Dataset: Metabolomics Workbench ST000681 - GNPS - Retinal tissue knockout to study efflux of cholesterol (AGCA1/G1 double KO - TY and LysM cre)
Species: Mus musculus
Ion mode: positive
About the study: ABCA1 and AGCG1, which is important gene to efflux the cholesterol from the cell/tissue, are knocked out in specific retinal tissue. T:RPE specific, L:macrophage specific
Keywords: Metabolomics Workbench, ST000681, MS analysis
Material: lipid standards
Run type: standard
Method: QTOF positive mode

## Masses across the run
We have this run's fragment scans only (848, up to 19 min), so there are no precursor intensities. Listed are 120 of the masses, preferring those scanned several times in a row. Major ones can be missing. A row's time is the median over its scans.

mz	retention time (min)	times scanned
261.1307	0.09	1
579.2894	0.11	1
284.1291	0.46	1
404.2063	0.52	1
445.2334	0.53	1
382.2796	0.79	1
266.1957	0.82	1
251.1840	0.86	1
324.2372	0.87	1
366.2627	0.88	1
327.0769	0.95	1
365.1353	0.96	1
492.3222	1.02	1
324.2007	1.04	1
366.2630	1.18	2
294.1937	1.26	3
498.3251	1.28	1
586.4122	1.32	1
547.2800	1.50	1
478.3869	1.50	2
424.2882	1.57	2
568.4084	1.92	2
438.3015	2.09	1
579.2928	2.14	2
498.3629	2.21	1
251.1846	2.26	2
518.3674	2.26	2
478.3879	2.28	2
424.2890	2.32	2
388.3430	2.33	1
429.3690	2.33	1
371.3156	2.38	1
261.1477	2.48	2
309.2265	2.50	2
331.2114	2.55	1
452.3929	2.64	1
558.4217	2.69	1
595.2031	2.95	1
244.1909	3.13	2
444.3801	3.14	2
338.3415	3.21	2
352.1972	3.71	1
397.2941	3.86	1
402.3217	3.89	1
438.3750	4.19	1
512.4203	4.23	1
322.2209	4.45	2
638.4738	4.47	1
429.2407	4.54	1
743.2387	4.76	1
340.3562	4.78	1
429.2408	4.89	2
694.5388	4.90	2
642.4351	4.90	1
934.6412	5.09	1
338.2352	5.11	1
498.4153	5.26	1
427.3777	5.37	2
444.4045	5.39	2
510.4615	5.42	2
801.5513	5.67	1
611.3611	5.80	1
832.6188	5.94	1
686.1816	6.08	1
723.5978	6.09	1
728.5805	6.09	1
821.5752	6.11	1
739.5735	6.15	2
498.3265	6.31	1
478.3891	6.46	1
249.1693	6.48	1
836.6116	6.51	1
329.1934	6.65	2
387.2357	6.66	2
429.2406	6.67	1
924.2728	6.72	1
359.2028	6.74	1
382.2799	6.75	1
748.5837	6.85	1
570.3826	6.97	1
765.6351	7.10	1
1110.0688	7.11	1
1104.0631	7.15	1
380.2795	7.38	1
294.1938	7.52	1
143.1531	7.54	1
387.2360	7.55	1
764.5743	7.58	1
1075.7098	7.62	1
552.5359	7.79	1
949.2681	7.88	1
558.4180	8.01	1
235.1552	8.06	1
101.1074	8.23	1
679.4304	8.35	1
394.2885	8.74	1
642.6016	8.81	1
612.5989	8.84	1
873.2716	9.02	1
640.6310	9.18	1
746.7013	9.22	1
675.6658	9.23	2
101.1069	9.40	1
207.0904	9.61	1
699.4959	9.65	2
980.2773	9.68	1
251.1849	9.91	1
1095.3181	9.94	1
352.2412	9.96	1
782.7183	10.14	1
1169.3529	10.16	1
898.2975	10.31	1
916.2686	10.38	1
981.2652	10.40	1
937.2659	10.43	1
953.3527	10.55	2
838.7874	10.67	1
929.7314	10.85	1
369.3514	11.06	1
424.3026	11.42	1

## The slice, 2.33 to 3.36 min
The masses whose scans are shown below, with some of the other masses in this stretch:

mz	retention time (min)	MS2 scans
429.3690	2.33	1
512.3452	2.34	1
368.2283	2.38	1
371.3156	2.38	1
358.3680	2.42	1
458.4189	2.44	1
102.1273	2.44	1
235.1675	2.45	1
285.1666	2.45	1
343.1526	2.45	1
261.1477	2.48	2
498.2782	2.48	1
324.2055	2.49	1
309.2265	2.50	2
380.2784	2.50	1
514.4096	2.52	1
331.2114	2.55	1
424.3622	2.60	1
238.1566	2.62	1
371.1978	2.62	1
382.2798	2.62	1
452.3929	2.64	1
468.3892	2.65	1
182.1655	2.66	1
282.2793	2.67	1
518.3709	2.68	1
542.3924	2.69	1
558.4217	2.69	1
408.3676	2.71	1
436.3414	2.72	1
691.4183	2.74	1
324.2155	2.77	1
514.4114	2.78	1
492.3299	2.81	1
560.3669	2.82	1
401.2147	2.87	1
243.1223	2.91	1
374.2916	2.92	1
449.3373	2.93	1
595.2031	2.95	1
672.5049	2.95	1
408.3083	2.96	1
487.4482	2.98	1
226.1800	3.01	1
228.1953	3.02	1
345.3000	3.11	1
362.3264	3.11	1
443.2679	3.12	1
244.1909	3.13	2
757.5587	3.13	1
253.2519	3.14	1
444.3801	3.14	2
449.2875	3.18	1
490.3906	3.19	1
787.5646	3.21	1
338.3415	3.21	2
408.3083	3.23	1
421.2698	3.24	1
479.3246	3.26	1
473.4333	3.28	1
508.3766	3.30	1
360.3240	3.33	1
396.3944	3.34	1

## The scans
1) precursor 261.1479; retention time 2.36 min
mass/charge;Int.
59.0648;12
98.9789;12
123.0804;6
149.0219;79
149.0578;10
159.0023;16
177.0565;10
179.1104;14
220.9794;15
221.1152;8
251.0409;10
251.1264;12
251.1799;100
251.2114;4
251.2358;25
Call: Ion formula probably C16H21O3+. Another ion of the same compound would help confirm this. Much of the strong signal is not assigned to this ion.

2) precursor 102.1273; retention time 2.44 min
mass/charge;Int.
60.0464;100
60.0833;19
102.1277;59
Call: Ion formula probably C6H16N+. Much of the strong signal is not assigned to this ion.

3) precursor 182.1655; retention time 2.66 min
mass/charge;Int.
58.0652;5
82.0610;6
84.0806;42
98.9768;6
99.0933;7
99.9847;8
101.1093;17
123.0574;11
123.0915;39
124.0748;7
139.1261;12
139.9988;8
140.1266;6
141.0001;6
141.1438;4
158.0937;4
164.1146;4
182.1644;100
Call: C10H20N3+; most likely C10H19N3 as [M+H]+. No structure assigned.

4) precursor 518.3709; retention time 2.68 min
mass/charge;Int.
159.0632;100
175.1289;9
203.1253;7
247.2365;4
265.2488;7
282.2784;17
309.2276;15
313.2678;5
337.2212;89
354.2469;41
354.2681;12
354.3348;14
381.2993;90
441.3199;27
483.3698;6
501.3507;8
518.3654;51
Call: Ion formula C27H52NO8+; adduct and structure open. This scan alone may not settle the call.
Peak formulas, by exact mass:
  518.3654 C27H52NO8+ precursor
  441.3199 C25H45O6+ loss of C2H7NO2
  381.2993 C23H41O4+
  354.3348 C22H44NO2+
  354.2469 C16H36NO7+
  337.2212 C16H33O7+
  309.2276 C15H33O6+
  282.2784 C18H36NO+

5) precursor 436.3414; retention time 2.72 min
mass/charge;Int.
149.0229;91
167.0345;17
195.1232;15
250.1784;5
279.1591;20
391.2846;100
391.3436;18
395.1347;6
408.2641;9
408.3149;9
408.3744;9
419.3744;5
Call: C26H46NO4+; most likely C26H42O4 as [M+NH4]+. No structure assigned.
Peak formulas, by exact mass:
  391.3436 C25H45NO2+•
  391.2846 C24H39O4+ loss of C2H7N
  279.1591 C16H23O4+
  250.1784 C15H24NO2+
  167.0345 C8H7O4+
  149.0229 C8H5O3+

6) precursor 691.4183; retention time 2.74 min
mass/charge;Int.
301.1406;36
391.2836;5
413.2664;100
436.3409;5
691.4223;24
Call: Ion formula probably C40H60NaO8+.
Peak formulas, by exact mass:
  691.4223 C40H60NaO8+ precursor
  301.1406 C16H22NaO4+

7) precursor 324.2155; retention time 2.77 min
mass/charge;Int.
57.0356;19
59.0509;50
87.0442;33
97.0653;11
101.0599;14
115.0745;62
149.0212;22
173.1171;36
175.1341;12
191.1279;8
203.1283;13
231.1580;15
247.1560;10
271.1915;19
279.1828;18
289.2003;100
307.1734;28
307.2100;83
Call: Fragments with one fitting formula: 101.0599 C5H9O2+, 97.0653 C6H9O+, 87.0442 C4H7O2+.

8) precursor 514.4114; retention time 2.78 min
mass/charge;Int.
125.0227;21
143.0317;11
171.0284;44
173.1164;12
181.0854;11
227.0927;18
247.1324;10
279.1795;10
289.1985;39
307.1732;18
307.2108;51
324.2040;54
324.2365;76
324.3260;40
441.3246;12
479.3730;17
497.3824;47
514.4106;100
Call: Precursor loses NH3 to 497.3824, H2O + NH3 to 479.3730.

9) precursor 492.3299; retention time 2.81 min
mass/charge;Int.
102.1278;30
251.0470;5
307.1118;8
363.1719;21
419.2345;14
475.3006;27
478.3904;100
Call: Precursor loses NH3 to 475.3006. Fragments with one fitting formula: 102.1278 C6H16N+.

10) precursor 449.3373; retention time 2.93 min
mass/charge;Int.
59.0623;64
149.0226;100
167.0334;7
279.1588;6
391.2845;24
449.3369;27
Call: Ion formula C26H45N2O4+; adduct and structure open. Another ion of the same compound would help confirm this.
Peak formulas, by exact mass:
  449.3369 C26H45N2O4+ precursor
  391.2845 C24H39O4+ loss of C2H6N2
  279.1588 C16H23O4+
  167.0334 C8H7O4+
  149.0226 C8H5O3+

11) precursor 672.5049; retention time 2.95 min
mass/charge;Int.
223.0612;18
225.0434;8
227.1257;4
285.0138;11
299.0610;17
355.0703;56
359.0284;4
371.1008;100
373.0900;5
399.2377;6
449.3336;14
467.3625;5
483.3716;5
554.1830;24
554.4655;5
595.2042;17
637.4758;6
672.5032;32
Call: Ion formula C37H70NO9+; adduct and structure open. This scan alone may not settle the call.

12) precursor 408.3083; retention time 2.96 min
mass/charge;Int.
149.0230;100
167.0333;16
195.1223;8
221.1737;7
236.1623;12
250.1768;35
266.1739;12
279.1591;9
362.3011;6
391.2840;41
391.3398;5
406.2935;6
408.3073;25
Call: C24H42NO4+; most likely C24H38O4 as [M+NH4]+. No structure assigned.
Peak formulas, by exact mass:
  408.3073 C24H42NO4+ precursor
  391.2840 C24H39O4+ loss of NH3
  279.1591 C16H23O4+
  266.1739 C15H24NO3+
  221.1737 C11H25O4+
  167.0333 C8H7O4+
  149.0230 C8H5O3+

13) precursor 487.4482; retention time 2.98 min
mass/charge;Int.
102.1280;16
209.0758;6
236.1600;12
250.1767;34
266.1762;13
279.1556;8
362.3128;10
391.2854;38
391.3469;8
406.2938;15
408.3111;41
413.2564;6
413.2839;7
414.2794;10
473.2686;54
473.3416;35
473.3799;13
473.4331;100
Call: Fragments with one fitting formula: 102.1280 C6H16N+.

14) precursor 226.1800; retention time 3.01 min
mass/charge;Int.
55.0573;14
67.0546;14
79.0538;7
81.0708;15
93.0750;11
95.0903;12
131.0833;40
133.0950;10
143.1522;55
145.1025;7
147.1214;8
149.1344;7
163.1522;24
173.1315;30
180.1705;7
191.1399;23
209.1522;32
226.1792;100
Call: Ion formula C13H24NO2+; adduct and structure open.

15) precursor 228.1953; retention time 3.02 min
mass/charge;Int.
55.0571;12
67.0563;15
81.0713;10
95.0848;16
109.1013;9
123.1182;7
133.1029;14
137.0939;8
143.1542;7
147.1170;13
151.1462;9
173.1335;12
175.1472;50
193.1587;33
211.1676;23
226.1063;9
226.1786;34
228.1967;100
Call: Precursor loses NH3 to 211.1676, H2O + NH3 to 193.1587. Tentative formulas, best first: C13H26NO2+, score 0.83. If right, neutral C13H25NO2, [M+H]+. Assuming C13H26NO2+: assigned product ions: 211.1676 C13H23O2+, 193.1587 C13H21O+, 175.1472 C13H19+, 147.1170 C11H15+, 109.1013 C8H13+, 95.0848 C7H11+.

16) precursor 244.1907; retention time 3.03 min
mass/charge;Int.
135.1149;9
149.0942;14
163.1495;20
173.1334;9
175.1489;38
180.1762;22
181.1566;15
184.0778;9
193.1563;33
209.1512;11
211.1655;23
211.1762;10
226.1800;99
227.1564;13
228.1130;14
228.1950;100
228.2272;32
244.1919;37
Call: Ion formula C13H26NO3+; adduct and structure open.

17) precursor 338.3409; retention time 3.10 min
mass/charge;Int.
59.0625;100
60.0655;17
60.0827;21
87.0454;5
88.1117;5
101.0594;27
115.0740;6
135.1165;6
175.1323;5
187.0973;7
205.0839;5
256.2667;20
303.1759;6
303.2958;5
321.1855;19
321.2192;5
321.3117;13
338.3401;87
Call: Fragments with one fitting formula: 135.1165 C10H15+, 88.1117 C5H14N+.

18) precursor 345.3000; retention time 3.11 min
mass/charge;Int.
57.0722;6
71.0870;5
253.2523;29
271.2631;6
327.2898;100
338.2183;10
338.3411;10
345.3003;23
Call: Tentatively the lipid MG 17:0 (C20H40O4, [M+H]+).
Peak formulas, by exact mass:
  345.3003 C20H41O4+ precursor
  327.2898 C20H39O3+ loss of H2O
  271.2631 C17H35O2+ loss of C3H6O2
  253.2523 C17H33O+ loss of C3H8O3

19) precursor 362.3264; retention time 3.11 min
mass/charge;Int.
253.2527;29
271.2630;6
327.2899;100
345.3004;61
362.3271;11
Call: Comes out with scan 18, and the two masses fit one molecule, C20H40O4, as [M+H]+ there and [M+NH4]+ here. Likely the lipid MG 17:0 (C20H40O4, [M+NH4]+).
Peak formulas, by exact mass:
  362.3271 C20H44NO4+ precursor
  345.3004 C20H41O4+ loss of NH3
  327.2899 C20H39O3+ loss of H2O + NH3
  271.2630 C17H35O2+ loss of C3H9NO2
  253.2527 C17H33O+

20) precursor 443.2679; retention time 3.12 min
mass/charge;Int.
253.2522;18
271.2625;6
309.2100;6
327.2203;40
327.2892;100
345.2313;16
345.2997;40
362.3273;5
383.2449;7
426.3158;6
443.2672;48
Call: Tentative formulas, best first: C20H45O6P2+, score 0.15.

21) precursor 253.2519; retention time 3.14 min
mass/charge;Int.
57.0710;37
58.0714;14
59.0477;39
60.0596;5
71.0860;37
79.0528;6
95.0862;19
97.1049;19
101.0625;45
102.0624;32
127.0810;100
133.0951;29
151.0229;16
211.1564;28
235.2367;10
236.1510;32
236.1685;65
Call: Ion formula probably C17H33O+. Possibly formed in the source. Much of the strong signal is not assigned to this ion.

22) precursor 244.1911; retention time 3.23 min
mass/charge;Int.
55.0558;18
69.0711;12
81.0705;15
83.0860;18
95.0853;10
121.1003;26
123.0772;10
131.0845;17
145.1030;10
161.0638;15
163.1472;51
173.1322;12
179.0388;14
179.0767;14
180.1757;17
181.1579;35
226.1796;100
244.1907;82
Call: Tentatively N-Undecanoylglycine, CCCCCCCCCCC(=O)NCC(=O)O or a related isomer (C13H25NO3, [M+H]+). Likely class: Carboxylic acids and derivatives.
Peak formulas, by exact mass:
  244.1907 C13H26NO3+ precursor
  226.1796 C13H24NO2+ loss of H2O
  181.1579 C12H21O+ loss of CH5NO2
  173.1322 C13H17+
  163.1472 C12H19+
  131.0845 C10H11+
  121.1003 C9H13+
  95.0853 C7H11+
  83.0860 C6H11+
  81.0705 C6H9+

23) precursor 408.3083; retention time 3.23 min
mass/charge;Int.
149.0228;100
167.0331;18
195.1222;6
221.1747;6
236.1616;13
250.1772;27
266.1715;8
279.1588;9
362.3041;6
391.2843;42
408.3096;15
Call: C24H42NO4+; most likely C24H38O4 as [M+NH4]+. No structure assigned. Likely class: Benzene and substituted derivatives.
Peak formulas, by exact mass:
  408.3096 C24H42NO4+ precursor
  391.2843 C24H39O4+ loss of NH3
  362.3041 C23H40NO2+ loss of CH2O2
  279.1588 C16H23O4+
  221.1747 C11H25O4+
  167.0331 C8H7O4+
  149.0228 C8H5O3+

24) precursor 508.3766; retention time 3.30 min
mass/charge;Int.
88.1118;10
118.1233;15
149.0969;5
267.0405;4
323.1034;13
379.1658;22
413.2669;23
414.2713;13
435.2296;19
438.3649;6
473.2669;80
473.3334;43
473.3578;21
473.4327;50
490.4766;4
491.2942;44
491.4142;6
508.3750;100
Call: Fragments with one fitting formula: 118.1233 C6H16NO+, 88.1118 C5H14N+.

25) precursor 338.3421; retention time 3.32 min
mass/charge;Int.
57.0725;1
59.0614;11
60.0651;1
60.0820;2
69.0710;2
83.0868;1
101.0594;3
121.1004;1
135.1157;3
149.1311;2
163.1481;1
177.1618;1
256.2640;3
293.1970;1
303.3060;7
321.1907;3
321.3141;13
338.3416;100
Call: Likely the lipid FA 22:1 amide (C22H43NO, [M+H]+).

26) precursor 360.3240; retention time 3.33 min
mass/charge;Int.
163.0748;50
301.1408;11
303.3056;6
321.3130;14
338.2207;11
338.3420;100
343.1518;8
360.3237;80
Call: Ion formula probably C22H43NNaO+. Much of the strong signal is not assigned to this ion.

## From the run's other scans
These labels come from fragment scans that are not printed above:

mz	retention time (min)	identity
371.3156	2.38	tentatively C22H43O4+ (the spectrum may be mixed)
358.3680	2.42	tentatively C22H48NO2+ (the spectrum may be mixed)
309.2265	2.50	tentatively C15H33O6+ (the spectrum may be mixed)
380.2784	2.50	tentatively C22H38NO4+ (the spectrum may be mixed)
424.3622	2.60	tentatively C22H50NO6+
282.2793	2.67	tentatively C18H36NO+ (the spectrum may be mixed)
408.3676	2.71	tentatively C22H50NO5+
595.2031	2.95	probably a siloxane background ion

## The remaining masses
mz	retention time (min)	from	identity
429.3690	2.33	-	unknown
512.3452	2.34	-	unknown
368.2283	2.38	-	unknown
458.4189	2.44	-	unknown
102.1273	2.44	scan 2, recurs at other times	tentatively C6H16N+ (the spectrum may be mixed) (perhaps background, or a peak's tail)
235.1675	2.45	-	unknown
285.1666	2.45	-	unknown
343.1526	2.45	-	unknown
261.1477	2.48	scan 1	tentatively C16H21O3+ (the spectrum may be mixed)
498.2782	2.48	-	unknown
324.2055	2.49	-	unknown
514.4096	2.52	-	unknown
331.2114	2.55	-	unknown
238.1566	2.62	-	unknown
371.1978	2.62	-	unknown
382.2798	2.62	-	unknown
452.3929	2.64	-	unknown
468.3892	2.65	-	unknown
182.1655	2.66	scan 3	probably C10H19N3 [M+H]+
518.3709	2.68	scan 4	probably C27H52NO8+
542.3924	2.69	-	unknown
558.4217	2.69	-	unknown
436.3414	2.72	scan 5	probably C26H42O4 [M+NH4]+
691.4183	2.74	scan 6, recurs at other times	tentatively C40H60NaO8+ (perhaps background, or a peak's tail)
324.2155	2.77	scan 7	unknown
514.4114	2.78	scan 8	unknown
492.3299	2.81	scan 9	unknown
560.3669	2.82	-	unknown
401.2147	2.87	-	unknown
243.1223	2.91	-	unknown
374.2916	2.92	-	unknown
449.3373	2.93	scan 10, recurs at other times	probably C26H45N2O4+ (perhaps background, or a peak's tail)
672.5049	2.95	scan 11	probably C37H70NO9+
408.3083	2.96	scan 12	probably C24H38O4 [M+NH4]+
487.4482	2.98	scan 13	unknown
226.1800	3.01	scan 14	probably C13H24NO2+
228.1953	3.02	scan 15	unknown
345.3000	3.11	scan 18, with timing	probably [M+H]+ of the molecule that gives 362.3264 (likely MG 17:0)
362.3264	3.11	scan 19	likely MG 17:0, C20H40O4 [M+NH4]+
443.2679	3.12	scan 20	unknown
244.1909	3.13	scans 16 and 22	tentatively N-Undecanoylglycine or an isomer, C13H25NO3 [M+H]+
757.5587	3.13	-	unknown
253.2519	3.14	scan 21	tentatively C17H33O+ (the spectrum may be mixed)
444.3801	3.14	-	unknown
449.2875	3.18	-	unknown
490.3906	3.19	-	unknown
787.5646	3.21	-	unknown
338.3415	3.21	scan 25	likely FA 22:1 amide, C22H43NO [M+H]+, usually a lab contaminant
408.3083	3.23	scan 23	probably C24H38O4 [M+NH4]+
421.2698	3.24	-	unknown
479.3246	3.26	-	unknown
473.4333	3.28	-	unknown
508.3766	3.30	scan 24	unknown
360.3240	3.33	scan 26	tentatively C22H43NNaO+ (the spectrum may be mixed)
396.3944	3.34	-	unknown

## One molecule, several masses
- At 3.11 min, 2 masses probably come from one molecule, likely MG 17:0 (C20H40O4): 362.3264 [M+NH4]+ and 345.3000 [M+H]+.